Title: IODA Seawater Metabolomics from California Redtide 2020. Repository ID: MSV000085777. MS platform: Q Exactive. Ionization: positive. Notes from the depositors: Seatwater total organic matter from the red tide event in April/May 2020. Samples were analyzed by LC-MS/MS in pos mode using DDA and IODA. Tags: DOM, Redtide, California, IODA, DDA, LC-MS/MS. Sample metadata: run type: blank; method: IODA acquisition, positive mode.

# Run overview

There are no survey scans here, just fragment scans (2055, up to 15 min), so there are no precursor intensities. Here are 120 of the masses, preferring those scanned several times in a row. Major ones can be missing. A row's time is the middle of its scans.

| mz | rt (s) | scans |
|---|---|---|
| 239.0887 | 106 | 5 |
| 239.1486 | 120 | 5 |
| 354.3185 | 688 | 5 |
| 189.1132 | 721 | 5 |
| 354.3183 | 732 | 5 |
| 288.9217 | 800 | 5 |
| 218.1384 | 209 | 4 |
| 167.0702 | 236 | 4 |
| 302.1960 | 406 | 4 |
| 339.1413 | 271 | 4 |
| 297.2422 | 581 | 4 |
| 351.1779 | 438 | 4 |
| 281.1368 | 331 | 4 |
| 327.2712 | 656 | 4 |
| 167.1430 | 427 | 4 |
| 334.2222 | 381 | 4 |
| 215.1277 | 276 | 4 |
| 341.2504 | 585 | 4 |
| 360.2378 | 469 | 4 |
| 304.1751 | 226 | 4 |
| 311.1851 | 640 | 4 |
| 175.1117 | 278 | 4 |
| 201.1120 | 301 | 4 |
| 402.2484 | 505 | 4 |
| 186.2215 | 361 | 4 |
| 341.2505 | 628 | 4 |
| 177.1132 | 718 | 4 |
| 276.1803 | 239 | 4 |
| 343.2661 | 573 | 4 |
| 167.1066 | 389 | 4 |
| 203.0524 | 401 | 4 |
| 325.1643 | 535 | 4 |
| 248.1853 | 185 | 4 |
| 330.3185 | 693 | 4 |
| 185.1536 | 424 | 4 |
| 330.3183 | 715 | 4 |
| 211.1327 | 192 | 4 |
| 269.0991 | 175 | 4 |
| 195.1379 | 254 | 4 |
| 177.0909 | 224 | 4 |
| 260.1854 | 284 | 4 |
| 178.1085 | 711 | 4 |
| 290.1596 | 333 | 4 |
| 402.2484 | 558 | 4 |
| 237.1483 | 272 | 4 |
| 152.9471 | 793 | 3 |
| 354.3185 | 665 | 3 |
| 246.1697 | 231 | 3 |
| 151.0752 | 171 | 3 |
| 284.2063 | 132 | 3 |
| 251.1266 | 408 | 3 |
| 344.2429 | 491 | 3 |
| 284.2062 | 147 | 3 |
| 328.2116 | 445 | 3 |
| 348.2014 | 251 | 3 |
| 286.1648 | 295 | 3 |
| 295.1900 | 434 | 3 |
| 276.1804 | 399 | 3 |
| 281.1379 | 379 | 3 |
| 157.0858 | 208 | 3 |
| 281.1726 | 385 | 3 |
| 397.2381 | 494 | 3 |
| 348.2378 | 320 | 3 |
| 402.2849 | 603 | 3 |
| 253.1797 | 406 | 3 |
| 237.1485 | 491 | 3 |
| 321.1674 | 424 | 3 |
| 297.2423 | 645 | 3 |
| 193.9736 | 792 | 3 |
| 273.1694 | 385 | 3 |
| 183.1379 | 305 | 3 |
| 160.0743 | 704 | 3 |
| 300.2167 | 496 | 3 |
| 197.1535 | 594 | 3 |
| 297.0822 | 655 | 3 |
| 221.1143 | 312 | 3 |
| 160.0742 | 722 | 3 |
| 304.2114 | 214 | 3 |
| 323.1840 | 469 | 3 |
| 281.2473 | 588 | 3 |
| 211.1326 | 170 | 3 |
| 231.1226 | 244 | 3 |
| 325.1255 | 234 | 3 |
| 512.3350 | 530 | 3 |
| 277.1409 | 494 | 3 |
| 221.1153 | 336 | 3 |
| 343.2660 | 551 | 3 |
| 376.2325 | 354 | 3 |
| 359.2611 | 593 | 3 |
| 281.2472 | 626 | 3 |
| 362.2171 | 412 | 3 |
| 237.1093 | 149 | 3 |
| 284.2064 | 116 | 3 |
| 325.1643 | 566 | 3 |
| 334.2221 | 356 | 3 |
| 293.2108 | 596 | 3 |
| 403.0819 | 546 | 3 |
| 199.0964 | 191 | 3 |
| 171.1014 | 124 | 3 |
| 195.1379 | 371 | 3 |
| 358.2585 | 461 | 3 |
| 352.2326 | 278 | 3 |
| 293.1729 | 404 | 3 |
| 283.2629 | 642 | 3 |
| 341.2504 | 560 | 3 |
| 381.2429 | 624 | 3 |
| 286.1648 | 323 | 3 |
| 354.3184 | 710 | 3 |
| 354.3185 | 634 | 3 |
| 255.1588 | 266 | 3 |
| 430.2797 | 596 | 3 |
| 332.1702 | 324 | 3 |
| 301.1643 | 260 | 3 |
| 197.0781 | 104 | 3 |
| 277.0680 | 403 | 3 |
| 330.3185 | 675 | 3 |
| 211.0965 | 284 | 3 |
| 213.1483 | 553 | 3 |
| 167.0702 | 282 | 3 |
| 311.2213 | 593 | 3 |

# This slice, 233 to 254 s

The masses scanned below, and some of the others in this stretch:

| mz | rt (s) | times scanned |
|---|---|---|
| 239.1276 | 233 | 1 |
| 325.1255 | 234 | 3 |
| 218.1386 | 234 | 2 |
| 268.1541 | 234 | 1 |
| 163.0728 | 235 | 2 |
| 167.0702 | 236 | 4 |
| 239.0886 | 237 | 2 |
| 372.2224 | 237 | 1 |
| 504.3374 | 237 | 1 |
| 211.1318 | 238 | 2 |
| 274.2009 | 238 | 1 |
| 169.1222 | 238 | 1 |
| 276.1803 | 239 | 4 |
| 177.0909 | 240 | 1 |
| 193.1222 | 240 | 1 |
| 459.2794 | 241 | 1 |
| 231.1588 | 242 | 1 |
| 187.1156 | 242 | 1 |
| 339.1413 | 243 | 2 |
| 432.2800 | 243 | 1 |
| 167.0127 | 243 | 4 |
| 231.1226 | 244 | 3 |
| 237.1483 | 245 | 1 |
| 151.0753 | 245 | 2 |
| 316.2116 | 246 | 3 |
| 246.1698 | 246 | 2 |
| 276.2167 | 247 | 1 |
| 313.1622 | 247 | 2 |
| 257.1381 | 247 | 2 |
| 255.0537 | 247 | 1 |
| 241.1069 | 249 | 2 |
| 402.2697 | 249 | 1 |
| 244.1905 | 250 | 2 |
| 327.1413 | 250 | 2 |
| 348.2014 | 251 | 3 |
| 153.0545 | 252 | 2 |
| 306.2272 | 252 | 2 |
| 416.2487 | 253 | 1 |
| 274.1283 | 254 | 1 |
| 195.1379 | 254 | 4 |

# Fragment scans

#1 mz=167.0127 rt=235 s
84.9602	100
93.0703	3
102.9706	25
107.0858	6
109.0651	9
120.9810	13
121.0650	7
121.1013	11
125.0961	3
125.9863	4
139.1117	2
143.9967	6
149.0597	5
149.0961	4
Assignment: Likely inorganic or metal-containing ion.

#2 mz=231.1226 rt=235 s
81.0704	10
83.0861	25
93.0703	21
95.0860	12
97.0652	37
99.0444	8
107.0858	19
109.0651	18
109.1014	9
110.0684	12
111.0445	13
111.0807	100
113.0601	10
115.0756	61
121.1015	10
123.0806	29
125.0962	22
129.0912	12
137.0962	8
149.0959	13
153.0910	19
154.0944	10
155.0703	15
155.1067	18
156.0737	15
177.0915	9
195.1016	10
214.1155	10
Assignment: Ion C11H19O5+, likely [M+H]+ of C11H18O5; structure open.
Peak assignments: 81.0704 C6H9+; 83.0861 C6H11+; 93.0703 C7H9+; 95.0860 C7H11+; 97.0652 C6H9O+; 99.0444 C5H7O2+; 107.0858 C8H11+; 109.0651 C7H9O+; 109.1014 C8H13+; 111.0445 C6H7O2+; 111.0807 C7H11O+; 113.0601 C6H9O2+; 115.0756 C6H11O2+; 125.0962 C8H13O+; 129.0912 C7H13O2+; 149.0959 C10H13O+; 153.0910 C9H13O2+ loss of C2H6O3; 155.0703 C8H11O3+ loss of C3H8O2; 155.1067 C9H15O2+ loss of C2H4O3; 177.0915 C11H13O2+ loss of 3 H2O; 195.1016 C11H15O3+ loss of 2 H2O

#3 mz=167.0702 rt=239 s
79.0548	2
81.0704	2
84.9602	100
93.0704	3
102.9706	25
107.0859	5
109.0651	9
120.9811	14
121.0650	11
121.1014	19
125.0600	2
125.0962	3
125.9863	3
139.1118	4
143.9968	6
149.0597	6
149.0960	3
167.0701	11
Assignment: Ion C9H11O3+, likely [M+H]+ of C9H10O3; structure open. Much of the strong signal is not assigned to this ion.

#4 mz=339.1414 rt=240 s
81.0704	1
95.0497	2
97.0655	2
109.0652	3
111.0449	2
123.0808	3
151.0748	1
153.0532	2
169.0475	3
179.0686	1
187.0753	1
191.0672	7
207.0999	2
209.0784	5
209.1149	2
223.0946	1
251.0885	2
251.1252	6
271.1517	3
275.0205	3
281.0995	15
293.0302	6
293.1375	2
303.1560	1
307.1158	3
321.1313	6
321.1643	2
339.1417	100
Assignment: Ion formula probably C15H24NaO7+.
Peak assignments: 81.0704 C6H9+; 95.0497 C6H7O+; 97.0655 C6H9O+; 109.0652 C7H9O+; 111.0449 C6H7O2+; 153.0532 C6H10NaO3+; 169.0475 C6H10NaO4+; 179.0686 C8H12NaO3+; 187.0753 C12H11O2+; 207.0999 C10H16NaO3+; 209.0784 C9H14NaO4+; 209.1149 C10H18NaO3+; 223.0946 C10H16NaO4+; 251.1252 C12H20NaO4+ loss of C3H4O3; 281.0995 C12H18NaO6+ loss of C3H6O; 293.1375 C14H22NaO5+ loss of CH2O2; 307.1158 C14H20NaO6+ loss of CH4O; 321.1313 C15H22NaO6+ loss of H2O; 339.1417 C15H24NaO7+ (precursor)

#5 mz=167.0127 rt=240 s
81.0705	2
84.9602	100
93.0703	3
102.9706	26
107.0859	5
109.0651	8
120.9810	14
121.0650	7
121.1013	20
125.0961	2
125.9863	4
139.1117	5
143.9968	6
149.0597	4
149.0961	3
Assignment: Likely inorganic or metal-containing ion. A better scan would help confirm this.

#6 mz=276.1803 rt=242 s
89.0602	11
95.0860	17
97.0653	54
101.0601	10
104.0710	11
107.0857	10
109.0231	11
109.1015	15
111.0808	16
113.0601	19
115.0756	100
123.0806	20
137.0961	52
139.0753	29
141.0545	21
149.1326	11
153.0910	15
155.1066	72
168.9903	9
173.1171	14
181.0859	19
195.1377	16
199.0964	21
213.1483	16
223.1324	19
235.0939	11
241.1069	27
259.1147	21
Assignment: Ion C13H26NO5+, likely [M+NH4]+ of C13H22O5; structure open.
Peak assignments: 89.0602 C4H9O2+; 95.0860 C7H11+; 97.0653 C6H9O+; 101.0601 C5H9O2+; 107.0857 C8H11+; 109.1015 C8H13+; 111.0808 C7H11O+; 113.0601 C6H9O2+; 115.0756 C6H11O2+; 139.0753 C8H11O2+; 141.0545 C7H9O3+; 149.1326 C11H17+; 155.1066 C9H15O2+; 173.1171 C9H17O3+; 181.0859 C10H13O3+; 195.1377 C12H19O2+; 199.0964 C10H15O4+; 213.1483 C12H21O3+ loss of CH5NO2

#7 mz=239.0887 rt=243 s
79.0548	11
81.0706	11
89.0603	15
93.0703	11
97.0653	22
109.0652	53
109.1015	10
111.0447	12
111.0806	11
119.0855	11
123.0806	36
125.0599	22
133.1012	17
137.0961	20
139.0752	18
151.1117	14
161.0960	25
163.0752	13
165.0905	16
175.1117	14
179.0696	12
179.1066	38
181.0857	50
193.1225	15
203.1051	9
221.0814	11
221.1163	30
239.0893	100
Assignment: Ion C10H16NaO5+, likely [M+Na]+ of C10H16O5; structure open.
Peak assignments: 79.0548 C6H7+; 81.0706 C6H9+; 89.0603 C4H9O2+; 93.0703 C7H9+; 97.0653 C6H9O+; 109.0652 C7H9O+; 109.1015 C8H13+; 111.0447 C6H7O2+; 111.0806 C7H11O+; 119.0855 C9H11+; 125.0599 C7H9O2+; 139.0752 C8H11O2+; 163.0752 C10H11O2+; 181.0857 C10H13O3+; 239.0893 C10H16NaO5+ (precursor)

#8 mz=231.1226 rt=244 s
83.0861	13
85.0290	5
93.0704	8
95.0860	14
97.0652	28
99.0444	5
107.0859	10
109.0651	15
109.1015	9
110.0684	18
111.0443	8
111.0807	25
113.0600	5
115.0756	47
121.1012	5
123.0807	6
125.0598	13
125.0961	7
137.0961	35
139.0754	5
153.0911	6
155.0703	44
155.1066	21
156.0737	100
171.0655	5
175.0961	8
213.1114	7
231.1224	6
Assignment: Ion C11H19O5+, likely [M+H]+ of C11H18O5; structure open.
Peak assignments: 83.0861 C6H11+; 85.0290 C4H5O2+; 93.0704 C7H9+; 95.0860 C7H11+; 97.0652 C6H9O+; 99.0444 C5H7O2+; 107.0859 C8H11+; 109.0651 C7H9O+; 109.1015 C8H13+; 111.0443 C6H7O2+; 111.0807 C7H11O+; 113.0600 C6H9O2+; 115.0756 C6H11O2+; 125.0598 C7H9O2+; 125.0961 C8H13O+; 139.0754 C8H11O2+ loss of C3H8O3; 153.0911 C9H13O2+ loss of C2H6O3; 155.0703 C8H11O3+ loss of C3H8O2; 155.1066 C9H15O2+ loss of C2H4O3; 171.0655 C8H11O4+ loss of C3H8O; 175.0961 C8H15O4+ loss of C3H4O; 231.1224 C11H19O5+ (precursor)

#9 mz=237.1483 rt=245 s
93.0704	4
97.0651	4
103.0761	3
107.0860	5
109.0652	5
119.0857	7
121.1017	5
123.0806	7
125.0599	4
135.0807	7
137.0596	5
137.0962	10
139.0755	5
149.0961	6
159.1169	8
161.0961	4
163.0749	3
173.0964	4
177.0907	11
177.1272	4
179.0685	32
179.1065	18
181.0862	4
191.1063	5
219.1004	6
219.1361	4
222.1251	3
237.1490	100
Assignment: Ion C14H21O3+, likely [M+H]+ of C14H20O3; structure open.
Peak assignments: 93.0704 C7H9+; 97.0651 C6H9O+; 103.0761 C5H11O2+; 107.0860 C8H11+; 109.0652 C7H9O+; 119.0857 C9H11+; 125.0599 C7H9O2+; 137.0596 C8H9O2+; 139.0755 C8H11O2+ loss of C6H10O; 149.0961 C10H13O+ loss of C4H8O2; 159.1169 C12H15+ loss of C2H6O3; 161.0961 C11H13O+ loss of C3H8O2; 173.0964 C12H13O+; 177.0907 C11H13O2+ loss of C3H8O; 177.1272 C12H17O+ loss of C2H4O2; 179.1065 C11H15O2+ loss of C3H6O; 181.0862 C10H13O3+ loss of C4H8; 222.1251 C13H18O3+•; 237.1490 C14H21O3+ (precursor)

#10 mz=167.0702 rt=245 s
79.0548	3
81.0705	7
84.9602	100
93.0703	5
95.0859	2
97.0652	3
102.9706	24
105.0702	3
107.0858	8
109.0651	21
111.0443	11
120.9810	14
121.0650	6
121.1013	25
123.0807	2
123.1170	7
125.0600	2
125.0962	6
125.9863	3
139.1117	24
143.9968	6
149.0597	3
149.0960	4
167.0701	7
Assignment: Ion C9H11O3+, likely [M+H]+ of C9H10O3; structure open. Much of the strong signal is not assigned to this ion.

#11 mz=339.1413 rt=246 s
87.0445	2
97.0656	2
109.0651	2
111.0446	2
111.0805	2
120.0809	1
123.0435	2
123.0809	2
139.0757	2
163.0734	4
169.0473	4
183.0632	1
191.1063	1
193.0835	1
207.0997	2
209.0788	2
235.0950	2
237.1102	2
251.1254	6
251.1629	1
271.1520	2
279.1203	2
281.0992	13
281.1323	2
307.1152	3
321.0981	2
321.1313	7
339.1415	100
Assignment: Precursor loses H2O to 321.1313, CH4O to 307.1152, C2H4O2 to 279.1203, C5H8O4 to 207.0997. Fragments with one fitting formula: 120.0809 C8H10N+, 111.0446 C6H7O2+, 109.0651 C7H9O+, 97.0656 C6H9O+, 87.0445 C4H7O2+. Tentative formulas, best first: C15H24NaO7+, score 0.40.

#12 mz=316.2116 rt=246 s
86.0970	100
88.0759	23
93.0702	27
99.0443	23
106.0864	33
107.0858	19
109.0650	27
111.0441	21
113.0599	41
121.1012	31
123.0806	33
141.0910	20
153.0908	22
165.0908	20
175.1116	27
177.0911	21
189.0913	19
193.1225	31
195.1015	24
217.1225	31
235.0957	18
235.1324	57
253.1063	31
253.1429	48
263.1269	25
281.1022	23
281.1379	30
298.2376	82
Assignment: Ion formula probably C16H30NO5+.
Peak assignments: 93.0702 C7H9+; 99.0443 C5H7O2+; 107.0858 C8H11+; 109.0650 C7H9O+; 111.0441 C6H7O2+; 113.0599 C6H9O2+; 141.0910 C8H13O2+; 153.0908 C9H13O2+; 165.0908 C10H13O2+; 217.1225 C14H17O2+

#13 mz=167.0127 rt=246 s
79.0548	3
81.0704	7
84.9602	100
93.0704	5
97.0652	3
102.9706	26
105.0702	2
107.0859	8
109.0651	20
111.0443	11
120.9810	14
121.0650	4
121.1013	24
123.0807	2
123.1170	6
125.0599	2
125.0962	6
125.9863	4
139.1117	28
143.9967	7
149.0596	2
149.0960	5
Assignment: Likely inorganic or metal-containing ion. A better scan would help confirm this.

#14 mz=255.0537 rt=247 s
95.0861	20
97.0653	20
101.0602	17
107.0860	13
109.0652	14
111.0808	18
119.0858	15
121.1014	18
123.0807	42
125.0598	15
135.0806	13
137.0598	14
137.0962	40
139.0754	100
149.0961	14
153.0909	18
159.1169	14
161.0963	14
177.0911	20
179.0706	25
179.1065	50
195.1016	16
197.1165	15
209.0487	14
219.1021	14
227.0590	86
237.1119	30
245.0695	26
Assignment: Precursor loses CO to 227.0590, CH2O2 to 209.0487. Fragments with one fitting formula: 119.0858 C9H11+, 111.0808 C7H11O+, 109.0652 C7H9O+, 107.0860 C8H11+, 101.0602 C5H9O2+, 97.0653 C6H9O+, 95.0861 C7H11+.

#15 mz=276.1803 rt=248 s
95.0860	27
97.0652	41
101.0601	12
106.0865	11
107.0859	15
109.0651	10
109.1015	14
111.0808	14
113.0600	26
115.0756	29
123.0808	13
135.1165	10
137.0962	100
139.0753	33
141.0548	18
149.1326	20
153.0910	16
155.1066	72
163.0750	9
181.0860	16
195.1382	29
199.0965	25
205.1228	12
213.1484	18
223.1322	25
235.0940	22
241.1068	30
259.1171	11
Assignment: Ion C13H26NO5+, likely [M+NH4]+ of C13H22O5; structure open.
Peak assignments: 95.0860 C7H11+; 97.0652 C6H9O+; 101.0601 C5H9O2+; 107.0859 C8H11+; 109.0651 C7H9O+; 109.1015 C8H13+; 111.0808 C7H11O+; 113.0600 C6H9O2+; 115.0756 C6H11O2+; 135.1165 C10H15+; 139.0753 C8H11O2+; 141.0548 C7H9O3+; 149.1326 C11H17+; 155.1066 C9H15O2+; 163.0750 C10H11O2+; 181.0860 C10H13O3+; 195.1382 C12H19O2+; 199.0965 C10H15O4+; 205.1228 C13H17O2+; 213.1484 C12H21O3+ loss of CH5NO2

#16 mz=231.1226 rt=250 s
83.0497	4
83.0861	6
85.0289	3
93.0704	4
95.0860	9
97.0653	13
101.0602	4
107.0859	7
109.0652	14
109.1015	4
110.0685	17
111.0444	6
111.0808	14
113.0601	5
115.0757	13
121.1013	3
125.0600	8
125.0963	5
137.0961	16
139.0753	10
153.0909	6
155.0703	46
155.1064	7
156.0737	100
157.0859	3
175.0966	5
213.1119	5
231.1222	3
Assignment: Ion C11H19O5+, likely [M+H]+ of C11H18O5; structure open.
Peak assignments: 83.0861 C6H11+; 93.0704 C7H9+; 95.0860 C7H11+; 97.0653 C6H9O+; 107.0859 C8H11+; 109.0652 C7H9O+; 109.1015 C8H13+; 111.0444 C6H7O2+; 111.0808 C7H11O+; 113.0601 C6H9O2+; 115.0757 C6H11O2+; 125.0600 C7H9O2+; 125.0963 C8H13O+; 139.0753 C8H11O2+ loss of C3H8O3; 153.0909 C9H13O2+ loss of C2H6O3; 155.0703 C8H11O3+ loss of C3H8O2; 155.1064 C9H15O2+ loss of C2H4O3; 175.0966 C8H15O4+ loss of C3H4O; 213.1119 C11H17O4+ loss of H2O; 231.1222 C11H19O5+ (precursor)

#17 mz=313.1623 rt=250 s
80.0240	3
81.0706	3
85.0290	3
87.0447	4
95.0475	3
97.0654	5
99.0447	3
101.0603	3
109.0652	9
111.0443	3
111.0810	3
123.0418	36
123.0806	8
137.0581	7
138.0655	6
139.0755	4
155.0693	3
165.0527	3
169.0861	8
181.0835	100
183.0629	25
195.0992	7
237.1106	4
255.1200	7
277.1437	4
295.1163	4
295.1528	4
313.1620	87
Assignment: Ion C14H26NaO6+, likely [M+Na]+ of C14H26O6; structure open.
Peak assignments: 87.0447 C4H7O2+; 97.0654 C6H9O+; 109.0652 C7H9O+; 123.0418 C5H8NaO2+; 137.0581 C6H10NaO2+; 169.0861 C9H13O3+; 181.0835 C8H14NaO3+; 183.0629 C7H12NaO4+; 195.0992 C9H16NaO3+; 237.1106 C11H18NaO4+ loss of C3H8O2; 295.1528 C14H24NaO5+ loss of H2O; 313.1620 C14H26NaO6+ (precursor)

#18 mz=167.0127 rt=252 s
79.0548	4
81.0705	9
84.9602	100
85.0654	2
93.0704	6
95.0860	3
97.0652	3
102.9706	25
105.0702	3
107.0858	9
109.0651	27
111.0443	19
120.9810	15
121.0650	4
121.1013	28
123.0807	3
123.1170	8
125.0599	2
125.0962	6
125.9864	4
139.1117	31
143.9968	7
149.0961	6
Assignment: Probably not a sample metabolite as such: calcium adduct ion, CaC5H7N2O2+.

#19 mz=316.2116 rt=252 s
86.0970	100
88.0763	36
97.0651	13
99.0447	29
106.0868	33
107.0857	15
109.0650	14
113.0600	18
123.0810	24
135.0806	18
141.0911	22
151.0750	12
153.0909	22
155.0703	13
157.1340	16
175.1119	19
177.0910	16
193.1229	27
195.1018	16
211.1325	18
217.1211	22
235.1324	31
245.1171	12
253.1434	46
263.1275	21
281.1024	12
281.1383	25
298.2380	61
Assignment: Ion formula probably C16H30NO5+.
Peak assignments: 97.0651 C6H9O+; 99.0447 C5H7O2+; 107.0857 C8H11+; 109.0650 C7H9O+; 113.0600 C6H9O2+; 141.0911 C8H13O2+; 151.0750 C9H11O2+; 153.0909 C9H13O2+; 155.0703 C8H11O3+; 253.1434 C14H21O4+

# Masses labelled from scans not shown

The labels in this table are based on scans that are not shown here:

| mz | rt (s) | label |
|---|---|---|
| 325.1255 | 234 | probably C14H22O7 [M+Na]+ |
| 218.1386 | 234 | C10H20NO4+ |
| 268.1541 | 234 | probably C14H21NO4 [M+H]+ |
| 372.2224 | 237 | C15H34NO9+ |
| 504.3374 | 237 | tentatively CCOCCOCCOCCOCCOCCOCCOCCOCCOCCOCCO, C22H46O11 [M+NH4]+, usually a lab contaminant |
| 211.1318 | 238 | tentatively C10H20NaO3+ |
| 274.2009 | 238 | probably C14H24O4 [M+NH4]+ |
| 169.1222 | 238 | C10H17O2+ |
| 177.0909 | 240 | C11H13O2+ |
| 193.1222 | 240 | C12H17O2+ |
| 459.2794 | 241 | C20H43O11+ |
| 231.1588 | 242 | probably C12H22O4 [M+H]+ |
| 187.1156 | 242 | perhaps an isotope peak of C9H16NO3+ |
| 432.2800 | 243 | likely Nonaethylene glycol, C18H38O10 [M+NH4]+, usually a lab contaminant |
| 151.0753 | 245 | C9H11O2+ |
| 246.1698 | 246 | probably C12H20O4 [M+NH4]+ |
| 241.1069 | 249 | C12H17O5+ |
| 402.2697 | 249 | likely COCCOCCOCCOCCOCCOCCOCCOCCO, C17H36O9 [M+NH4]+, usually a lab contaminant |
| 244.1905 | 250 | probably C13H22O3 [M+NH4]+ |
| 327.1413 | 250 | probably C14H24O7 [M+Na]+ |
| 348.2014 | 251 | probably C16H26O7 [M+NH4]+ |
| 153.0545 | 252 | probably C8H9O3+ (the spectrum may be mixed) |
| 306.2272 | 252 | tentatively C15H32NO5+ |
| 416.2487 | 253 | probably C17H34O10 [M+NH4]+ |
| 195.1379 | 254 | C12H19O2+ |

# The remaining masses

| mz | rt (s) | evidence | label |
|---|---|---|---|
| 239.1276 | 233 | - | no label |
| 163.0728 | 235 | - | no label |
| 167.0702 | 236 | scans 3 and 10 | probably C9H10O3 [M+H]+ (the spectrum may be mixed) |
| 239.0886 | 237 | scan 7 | probably C10H16O5 [M+Na]+ |
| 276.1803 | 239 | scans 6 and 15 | probably C13H22O5 [M+NH4]+ |
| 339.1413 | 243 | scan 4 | tentatively C15H24NaO7+ |
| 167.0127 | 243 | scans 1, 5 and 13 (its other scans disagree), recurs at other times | probably an inorganic or metal-containing ion (perhaps background, or a peak's tail) |
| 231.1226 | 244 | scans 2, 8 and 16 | probably C11H18O5 [M+H]+ |
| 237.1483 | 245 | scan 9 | probably C14H20O3 [M+H]+ |
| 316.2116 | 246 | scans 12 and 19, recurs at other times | tentatively C16H30NO5+ (perhaps background, or a peak's tail) |
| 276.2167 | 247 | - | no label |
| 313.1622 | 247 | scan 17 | probably C14H26O6 [M+Na]+ |
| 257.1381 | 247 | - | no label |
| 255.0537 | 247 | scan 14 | no label |
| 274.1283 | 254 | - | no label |